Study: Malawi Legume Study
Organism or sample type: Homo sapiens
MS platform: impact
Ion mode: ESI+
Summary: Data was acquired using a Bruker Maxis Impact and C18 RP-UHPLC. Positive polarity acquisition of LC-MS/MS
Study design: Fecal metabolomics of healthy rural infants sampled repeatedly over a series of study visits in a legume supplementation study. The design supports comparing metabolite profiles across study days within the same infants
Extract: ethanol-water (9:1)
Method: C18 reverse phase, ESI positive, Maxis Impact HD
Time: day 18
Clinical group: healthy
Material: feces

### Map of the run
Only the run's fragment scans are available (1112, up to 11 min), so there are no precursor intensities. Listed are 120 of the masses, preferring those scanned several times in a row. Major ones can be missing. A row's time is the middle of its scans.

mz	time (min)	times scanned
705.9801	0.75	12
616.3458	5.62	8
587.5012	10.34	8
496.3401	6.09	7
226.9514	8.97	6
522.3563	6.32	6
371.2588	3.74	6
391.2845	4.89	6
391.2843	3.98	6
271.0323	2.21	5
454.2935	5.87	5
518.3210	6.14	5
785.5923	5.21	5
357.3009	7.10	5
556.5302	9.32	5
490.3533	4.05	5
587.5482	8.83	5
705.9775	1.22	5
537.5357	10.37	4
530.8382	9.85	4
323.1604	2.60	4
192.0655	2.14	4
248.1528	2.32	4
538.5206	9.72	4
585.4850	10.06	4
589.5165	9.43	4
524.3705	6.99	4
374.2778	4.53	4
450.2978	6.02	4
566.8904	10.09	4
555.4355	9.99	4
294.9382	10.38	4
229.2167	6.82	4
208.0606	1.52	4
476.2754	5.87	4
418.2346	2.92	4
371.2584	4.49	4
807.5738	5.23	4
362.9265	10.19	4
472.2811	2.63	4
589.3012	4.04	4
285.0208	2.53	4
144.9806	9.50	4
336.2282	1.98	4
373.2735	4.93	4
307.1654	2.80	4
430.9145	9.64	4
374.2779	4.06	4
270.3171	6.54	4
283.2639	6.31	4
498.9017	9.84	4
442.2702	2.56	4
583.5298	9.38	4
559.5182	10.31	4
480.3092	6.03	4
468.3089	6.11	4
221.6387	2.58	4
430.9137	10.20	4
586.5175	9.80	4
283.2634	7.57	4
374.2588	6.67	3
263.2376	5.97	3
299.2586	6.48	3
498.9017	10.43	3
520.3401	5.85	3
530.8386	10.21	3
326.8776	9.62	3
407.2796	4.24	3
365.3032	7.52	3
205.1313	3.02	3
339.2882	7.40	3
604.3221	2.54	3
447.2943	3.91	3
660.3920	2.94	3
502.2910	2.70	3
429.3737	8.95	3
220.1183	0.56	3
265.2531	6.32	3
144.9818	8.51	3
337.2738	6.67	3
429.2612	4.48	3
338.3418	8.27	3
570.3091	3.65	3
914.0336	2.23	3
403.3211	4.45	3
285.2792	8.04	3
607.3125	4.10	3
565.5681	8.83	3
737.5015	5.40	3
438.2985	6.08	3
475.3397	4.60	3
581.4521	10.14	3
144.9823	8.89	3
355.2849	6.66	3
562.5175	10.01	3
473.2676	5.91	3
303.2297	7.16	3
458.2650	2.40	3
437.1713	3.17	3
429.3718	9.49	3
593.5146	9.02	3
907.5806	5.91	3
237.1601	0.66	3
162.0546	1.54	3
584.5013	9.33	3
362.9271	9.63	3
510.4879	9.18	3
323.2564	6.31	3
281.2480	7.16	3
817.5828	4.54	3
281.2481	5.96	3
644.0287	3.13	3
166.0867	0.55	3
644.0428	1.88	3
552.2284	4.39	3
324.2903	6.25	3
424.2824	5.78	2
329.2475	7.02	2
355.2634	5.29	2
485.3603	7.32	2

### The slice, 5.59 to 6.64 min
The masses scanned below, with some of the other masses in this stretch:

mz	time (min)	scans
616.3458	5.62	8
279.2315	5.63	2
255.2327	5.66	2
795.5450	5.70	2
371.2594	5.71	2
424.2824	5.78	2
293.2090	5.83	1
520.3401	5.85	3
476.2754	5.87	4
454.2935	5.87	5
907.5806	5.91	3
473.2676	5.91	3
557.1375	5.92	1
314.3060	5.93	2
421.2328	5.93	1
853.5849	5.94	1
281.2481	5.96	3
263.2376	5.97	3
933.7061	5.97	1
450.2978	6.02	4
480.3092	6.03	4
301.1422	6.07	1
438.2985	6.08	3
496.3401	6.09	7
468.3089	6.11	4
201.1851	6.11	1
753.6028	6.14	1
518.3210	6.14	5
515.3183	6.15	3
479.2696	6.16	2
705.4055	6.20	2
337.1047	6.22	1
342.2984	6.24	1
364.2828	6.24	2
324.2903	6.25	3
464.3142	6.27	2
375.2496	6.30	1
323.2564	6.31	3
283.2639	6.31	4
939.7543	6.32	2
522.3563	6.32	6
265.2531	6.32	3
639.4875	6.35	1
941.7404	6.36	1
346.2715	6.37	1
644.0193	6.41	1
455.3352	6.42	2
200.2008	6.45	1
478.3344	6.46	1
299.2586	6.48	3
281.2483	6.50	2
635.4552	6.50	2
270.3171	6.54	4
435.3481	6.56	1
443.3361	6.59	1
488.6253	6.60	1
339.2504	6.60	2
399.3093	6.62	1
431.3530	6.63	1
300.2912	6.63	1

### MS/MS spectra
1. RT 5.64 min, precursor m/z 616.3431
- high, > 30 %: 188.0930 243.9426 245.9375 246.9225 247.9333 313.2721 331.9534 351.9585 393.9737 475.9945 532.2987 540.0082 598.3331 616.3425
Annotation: Ion formula probably C27H55NO12P+. Some main peaks are unassigned, so the spectrum may be mixed.

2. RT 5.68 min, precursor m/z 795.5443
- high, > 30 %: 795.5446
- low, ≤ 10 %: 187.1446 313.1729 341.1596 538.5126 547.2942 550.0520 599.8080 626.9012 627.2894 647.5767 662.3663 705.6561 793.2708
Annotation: Ion formula probably C39H80NaO14+. This ion alone may not settle the call.

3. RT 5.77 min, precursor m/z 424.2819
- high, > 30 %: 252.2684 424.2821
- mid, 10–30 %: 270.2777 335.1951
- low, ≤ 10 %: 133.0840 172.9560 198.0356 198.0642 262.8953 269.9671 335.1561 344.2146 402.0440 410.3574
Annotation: Ion formula probably C20H43NO6P+. A better scan would help confirm this.

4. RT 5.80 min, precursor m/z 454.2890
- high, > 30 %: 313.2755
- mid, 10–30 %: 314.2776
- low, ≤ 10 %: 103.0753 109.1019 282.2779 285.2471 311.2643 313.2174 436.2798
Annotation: Tentative formulas, best first: C23H40N3O6+, score 0.10. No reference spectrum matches.

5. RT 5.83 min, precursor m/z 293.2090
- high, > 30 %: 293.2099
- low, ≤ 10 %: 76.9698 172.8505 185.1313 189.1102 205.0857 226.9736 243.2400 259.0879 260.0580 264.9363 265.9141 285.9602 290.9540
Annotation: Ion formula probably C16H30NaO3+. This ion alone may not settle the call.

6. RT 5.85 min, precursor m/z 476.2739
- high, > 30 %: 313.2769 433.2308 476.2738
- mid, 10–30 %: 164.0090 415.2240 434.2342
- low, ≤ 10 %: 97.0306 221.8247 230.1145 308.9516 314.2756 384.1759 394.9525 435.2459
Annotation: A weak lead: LPE 16:0, C21H44NO7P, [M+Na]+. Confidence 0.66.
Annotated peaks:
- 433.2308 = C19H39NaO7P+ (loss of C2H5N)
- 476.2738 = precursor

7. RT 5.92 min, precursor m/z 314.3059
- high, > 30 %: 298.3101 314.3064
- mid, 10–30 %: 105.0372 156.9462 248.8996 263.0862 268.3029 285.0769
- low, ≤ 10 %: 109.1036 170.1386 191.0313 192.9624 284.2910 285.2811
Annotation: Composition C19H40NO2+; not identified further.

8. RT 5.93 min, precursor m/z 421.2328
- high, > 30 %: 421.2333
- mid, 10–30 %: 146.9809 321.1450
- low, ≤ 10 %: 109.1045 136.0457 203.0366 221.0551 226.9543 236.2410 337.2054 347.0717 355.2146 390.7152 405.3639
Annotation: Tentatively Tri(butoxyethyl)phosphate, CCCCOCCOP(=O)(OCCOCCCC)OCCOCCCC (C18H39O7P, [M+Na]+). Confidence 0.58. Class: Organic phosphoric acids and derivatives.
Annotated peaks:
- 146.9809 = C2H5NaO4P+
- 321.1450 = C12H27NaO6P+ (loss of C6H12O)
- 421.2333 = precursor
Chance of each structure for C18H39O7P [M+Na]+:
- Tri(butoxyethyl)phosphate, CCCCOCCOP(=O)(OCCOCCCC)OCCOCCCC 0.64
- none of these 0.36

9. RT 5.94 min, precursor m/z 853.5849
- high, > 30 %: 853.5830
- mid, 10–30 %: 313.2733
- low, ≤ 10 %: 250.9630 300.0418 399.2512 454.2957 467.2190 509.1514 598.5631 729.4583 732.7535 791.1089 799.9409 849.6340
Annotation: Composition C42H86NaO15+; not identified further. This ion alone may not settle the call.

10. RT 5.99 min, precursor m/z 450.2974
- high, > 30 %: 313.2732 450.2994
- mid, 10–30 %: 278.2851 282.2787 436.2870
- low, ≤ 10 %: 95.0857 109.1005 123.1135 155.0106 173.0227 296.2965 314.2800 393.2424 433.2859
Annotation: A weak lead: LPE O-17:2, C22H44NO6P, [M+H]+. A better scan would help confirm this. Confidence 0.65.
Annotated peaks:
- 95.0857 = C7H11+
- 155.0106 = C3H8O5P+
- 278.2851 = C19H36N+ (loss of C3H9O6P)
- 282.2787 = C18H36NO+ (loss of C4H9O5P)
- 313.2732 = C19H37O3+ (loss of C3H8NO3P)
- 450.2994 = precursor

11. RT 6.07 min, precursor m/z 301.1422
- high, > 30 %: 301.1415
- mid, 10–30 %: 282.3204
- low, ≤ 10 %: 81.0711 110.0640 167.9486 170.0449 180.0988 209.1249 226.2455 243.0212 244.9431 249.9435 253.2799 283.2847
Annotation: Ion formula probably C16H22NaO4+. A better scan would help confirm this.

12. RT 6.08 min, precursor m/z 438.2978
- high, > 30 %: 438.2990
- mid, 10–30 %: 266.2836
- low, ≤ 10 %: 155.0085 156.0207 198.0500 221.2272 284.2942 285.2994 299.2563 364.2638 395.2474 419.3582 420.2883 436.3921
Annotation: Ion formula probably C21H45NO6P+. Confidence 0.52.
Annotated peaks:
- 221.2272 = C16H29+
- 266.2836 = C18H36N+ (loss of C3H9O6P)
- 284.2942 = C18H38NO+ (loss of C3H7O5P)
- 299.2563 = C18H35O3+ (loss of C3H10NO3P)
- 420.2883 = C21H43NO5P+ (loss of H2O)
- 438.2990 = precursor
Chance of each structure for C21H44NO6P [M+H]+:
- CCCCCCCCCCCCCCCC(O)C(COP(=O)(O)OC)NC(C)=O 0.07
- none of these 0.93

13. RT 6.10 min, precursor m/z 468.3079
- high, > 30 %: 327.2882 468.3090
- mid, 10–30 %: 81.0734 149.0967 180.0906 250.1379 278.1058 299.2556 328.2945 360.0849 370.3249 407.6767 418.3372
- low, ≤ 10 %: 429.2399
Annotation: Ion formula probably C22H47NO7P+. Confidence 0.71. Class: Glycerophospholipids.
Annotated peaks:
- 149.0967 = C10H13O+
- 299.2556 = C18H35O3+ (loss of C4H12NO4P)
- 327.2882 = C20H39O3+ (loss of C2H8NO4P)
- 468.3090 = precursor

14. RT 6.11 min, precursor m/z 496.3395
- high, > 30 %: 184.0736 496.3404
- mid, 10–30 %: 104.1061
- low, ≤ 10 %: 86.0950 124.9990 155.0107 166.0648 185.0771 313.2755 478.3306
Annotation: LPC 16:0, C24H50NO7P, [M+H]+; lysophosphatidylcholine by its class-specific fragments.
Annotated peaks:
- 86.0950 = C5H12N+
- 104.1061 = C5H14NO+
- 124.9990 = C2H6O4P+
- 478.3306 = C24H49NO6P+ (loss of H2O)
- 496.3404 = precursor

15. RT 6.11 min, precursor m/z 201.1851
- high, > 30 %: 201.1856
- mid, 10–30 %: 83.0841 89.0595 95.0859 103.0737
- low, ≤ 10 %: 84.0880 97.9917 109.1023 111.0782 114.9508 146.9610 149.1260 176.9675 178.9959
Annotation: Composition C12H25O2+; not identified further.

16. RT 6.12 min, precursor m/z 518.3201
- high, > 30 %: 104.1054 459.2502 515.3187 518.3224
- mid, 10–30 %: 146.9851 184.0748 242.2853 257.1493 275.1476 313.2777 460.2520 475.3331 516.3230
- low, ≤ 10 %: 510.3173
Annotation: Appears at about the same time as scan 14, and together they fit one molecule, C24H50NO7P, as [M+H]+ there and [M+Na]+ here. That would make the ion C24H50NNaO7P+.

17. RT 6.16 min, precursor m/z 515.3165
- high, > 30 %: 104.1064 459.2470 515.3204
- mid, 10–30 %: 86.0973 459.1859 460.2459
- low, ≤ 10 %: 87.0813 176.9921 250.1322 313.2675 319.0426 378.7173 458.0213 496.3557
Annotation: Small ions: 104.1064 C5H14NO+, 87.0813 C5H11O+, 86.0973 C5H12N+. Possible markers: 104.1064 (choline). Formula: undetermined. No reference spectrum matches.

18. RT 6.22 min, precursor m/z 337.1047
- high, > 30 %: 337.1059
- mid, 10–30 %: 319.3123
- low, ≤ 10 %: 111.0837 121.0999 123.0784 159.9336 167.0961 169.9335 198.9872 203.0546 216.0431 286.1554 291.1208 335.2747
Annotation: Composition C18H18NaO5+; not identified further. This ion alone may not settle the call.

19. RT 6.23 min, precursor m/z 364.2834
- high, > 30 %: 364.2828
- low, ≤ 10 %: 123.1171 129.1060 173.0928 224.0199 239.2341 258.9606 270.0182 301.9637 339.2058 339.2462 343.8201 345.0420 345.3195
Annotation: Composition C20H39NNaO3+; not identified further. This ion alone may not settle the call.

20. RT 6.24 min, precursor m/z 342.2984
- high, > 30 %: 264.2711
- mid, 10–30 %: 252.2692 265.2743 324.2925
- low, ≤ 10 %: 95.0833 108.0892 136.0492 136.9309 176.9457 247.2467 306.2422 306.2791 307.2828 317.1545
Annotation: Composition C20H40NO3+; not identified further. A better scan would help confirm this.

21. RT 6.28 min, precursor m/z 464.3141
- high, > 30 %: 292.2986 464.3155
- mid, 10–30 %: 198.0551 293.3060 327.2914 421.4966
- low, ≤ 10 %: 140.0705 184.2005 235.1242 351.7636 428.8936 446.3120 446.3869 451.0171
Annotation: Composition C23H47NO6P+; not identified further. A better scan would help confirm this.

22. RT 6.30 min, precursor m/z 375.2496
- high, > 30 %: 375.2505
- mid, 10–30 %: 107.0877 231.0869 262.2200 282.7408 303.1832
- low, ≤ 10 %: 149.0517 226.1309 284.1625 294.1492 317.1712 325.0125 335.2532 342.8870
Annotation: Composition C21H36NaO4+; not identified further. This ion alone may not settle the call.

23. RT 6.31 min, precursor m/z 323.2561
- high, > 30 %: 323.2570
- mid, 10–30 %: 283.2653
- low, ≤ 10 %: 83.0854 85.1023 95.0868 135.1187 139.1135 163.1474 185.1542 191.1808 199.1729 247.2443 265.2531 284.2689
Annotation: Ion formula probably C20H35O3+. A better scan would help confirm this.

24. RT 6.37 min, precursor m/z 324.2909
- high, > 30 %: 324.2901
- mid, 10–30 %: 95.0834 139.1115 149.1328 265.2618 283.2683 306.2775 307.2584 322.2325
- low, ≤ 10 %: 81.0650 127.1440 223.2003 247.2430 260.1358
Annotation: Ion formula probably C20H38NO2+.

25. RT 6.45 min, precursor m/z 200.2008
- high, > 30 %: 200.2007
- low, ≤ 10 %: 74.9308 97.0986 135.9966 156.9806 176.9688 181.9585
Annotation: Ion formula probably C12H26NO+.

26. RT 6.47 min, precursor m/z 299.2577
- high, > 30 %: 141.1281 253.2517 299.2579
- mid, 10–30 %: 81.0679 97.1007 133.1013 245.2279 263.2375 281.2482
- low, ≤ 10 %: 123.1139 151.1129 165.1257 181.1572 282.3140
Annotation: C18H35O3+; most likely C18H34O3 as [M+H]+. No structure assigned. Confidence 0.82.
Annotated peaks:
- 97.1007 = C7H13+
- 133.1013 = C10H13+
- 141.1281 = C9H17O+ (loss of C9H18O2)
- 181.1572 = C12H21O+ (loss of C6H14O2)
- 253.2517 = C17H33O+ (loss of CH2O2)
- 263.2375 = C18H31O+ (loss of 2 H2O)
- 281.2482 = C18H33O2+ (loss of H2O)
- 299.2579 = precursor
Chance of each structure for C18H34O3 [M+H]+:
- 10-Oxooctadecanoic acid, CCCCCCCCC(=O)CCCCCCCCC(=O)O 0.25
- FA 18:1+1O, CCCCCCCCC1OC1CCCCCCCC(=O)O 0.05
- none of these 0.70

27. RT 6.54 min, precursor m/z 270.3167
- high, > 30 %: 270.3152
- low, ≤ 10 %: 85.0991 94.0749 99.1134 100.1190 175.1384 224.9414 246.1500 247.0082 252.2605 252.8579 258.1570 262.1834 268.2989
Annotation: Composition C18H40N+; not identified further. A better scan would help confirm this.

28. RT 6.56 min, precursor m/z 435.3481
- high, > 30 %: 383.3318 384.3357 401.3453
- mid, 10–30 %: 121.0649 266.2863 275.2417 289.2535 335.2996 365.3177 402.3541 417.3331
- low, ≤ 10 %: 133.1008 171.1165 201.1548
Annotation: Composition C27H47O4+; not identified further.

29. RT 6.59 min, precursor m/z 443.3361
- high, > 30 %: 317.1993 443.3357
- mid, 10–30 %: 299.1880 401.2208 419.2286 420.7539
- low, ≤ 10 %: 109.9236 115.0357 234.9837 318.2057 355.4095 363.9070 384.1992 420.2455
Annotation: Ion formula probably C23H48NaO6+. This ion alone may not settle the call.

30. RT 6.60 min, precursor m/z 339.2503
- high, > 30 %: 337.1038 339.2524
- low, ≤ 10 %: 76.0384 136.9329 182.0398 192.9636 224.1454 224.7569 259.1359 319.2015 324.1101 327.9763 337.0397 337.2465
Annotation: Ion formula probably C20H35O4+. A better scan would help confirm this.

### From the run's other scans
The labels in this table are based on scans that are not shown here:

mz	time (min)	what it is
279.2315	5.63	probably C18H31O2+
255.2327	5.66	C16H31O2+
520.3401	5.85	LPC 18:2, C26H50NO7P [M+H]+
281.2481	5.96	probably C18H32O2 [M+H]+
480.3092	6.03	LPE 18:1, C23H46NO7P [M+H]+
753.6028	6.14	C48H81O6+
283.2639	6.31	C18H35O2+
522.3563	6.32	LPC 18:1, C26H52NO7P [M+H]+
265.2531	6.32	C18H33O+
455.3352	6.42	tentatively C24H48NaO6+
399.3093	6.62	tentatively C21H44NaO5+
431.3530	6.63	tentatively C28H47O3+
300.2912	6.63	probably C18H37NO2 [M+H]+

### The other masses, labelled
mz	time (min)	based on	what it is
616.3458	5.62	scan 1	tentatively C27H55NO12P+ (the spectrum may be mixed)
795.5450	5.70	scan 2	tentatively C39H80NaO14+
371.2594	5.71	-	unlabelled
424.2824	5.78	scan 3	tentatively C20H43NO6P+
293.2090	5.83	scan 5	tentatively C16H30NaO3+
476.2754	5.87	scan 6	tentatively LPE 16:0, C21H44NO7P [M+Na]+
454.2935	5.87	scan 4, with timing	probably [M+H]+ of the molecule that gives 476.2754 (tentatively LPE 16:0)
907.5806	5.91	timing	probably [2M+H]+ of the molecule that gives 476.2754 (tentatively LPE 16:0)
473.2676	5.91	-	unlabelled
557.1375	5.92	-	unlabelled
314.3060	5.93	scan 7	probably C19H40NO2+
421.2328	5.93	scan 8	tentatively Tri(butoxyethyl)phosphate, C18H39O7P [M+Na]+, usually a lab contaminant
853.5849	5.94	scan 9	probably C42H86NaO15+
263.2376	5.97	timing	probably [M+H-H2O]+ of the molecule that gives 281.2481 (C18H32O2)
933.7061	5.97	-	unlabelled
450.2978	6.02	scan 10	tentatively LPE O-17:2, C22H44NO6P [M+H]+
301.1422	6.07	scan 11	tentatively C16H22NaO4+
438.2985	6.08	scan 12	tentatively C21H45NO6P+
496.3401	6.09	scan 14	LPC 16:0, C24H50NO7P [M+H]+
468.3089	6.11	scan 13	tentatively C22H47NO7P+
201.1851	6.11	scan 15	probably C12H25O2+
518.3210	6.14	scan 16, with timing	probably [M+Na]+ of the molecule that gives 496.3401 (LPC 16:0)
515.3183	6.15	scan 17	unlabelled
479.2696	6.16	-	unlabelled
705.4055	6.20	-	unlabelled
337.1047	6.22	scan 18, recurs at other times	probably C18H18NaO5+ (perhaps background, or a peak's tail)
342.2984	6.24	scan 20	probably C20H40NO3+
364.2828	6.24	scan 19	probably C20H39NNaO3+
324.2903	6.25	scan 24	tentatively C20H38NO2+
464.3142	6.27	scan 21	probably C23H47NO6P+
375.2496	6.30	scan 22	probably C21H36NaO4+
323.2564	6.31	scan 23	tentatively C20H35O3+
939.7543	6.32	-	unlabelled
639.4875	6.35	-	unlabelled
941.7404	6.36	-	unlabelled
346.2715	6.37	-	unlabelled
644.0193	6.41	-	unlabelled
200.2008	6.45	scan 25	tentatively C12H26NO+
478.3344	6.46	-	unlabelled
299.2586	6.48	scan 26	probably C18H34O3 [M+H]+
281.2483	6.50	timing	probably [M+H-H2O]+ of the molecule that gives 299.2586 (C18H34O3)
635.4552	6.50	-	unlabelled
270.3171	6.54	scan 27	probably C18H40N+
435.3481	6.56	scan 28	probably C27H47O4+
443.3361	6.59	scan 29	tentatively C23H48NaO6+
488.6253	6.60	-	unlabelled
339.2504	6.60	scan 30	tentatively C20H35O4+

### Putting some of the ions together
- At 5.87 min, 3 masses probably come from one molecule, tentatively LPE 16:0 (C21H44NO7P): 476.2754 [M+Na]+, 454.2935 [M+H]+ and 907.5806 [2M+H]+.
- At 5.96 min, 2 masses probably come from one molecule, C18H32O2: 281.2481 [M+H]+ and 263.2376 [M+H-H2O]+.
- At 6.09 min, 2 masses probably come from one molecule, LPC 16:0 (C24H50NO7P): 496.3401 [M+H]+ and 518.3210 [M+Na]+.
- At 6.48 min, 2 masses probably come from one molecule, C18H34O3: 299.2586 [M+H]+ and 281.2483 [M+H-H2O]+.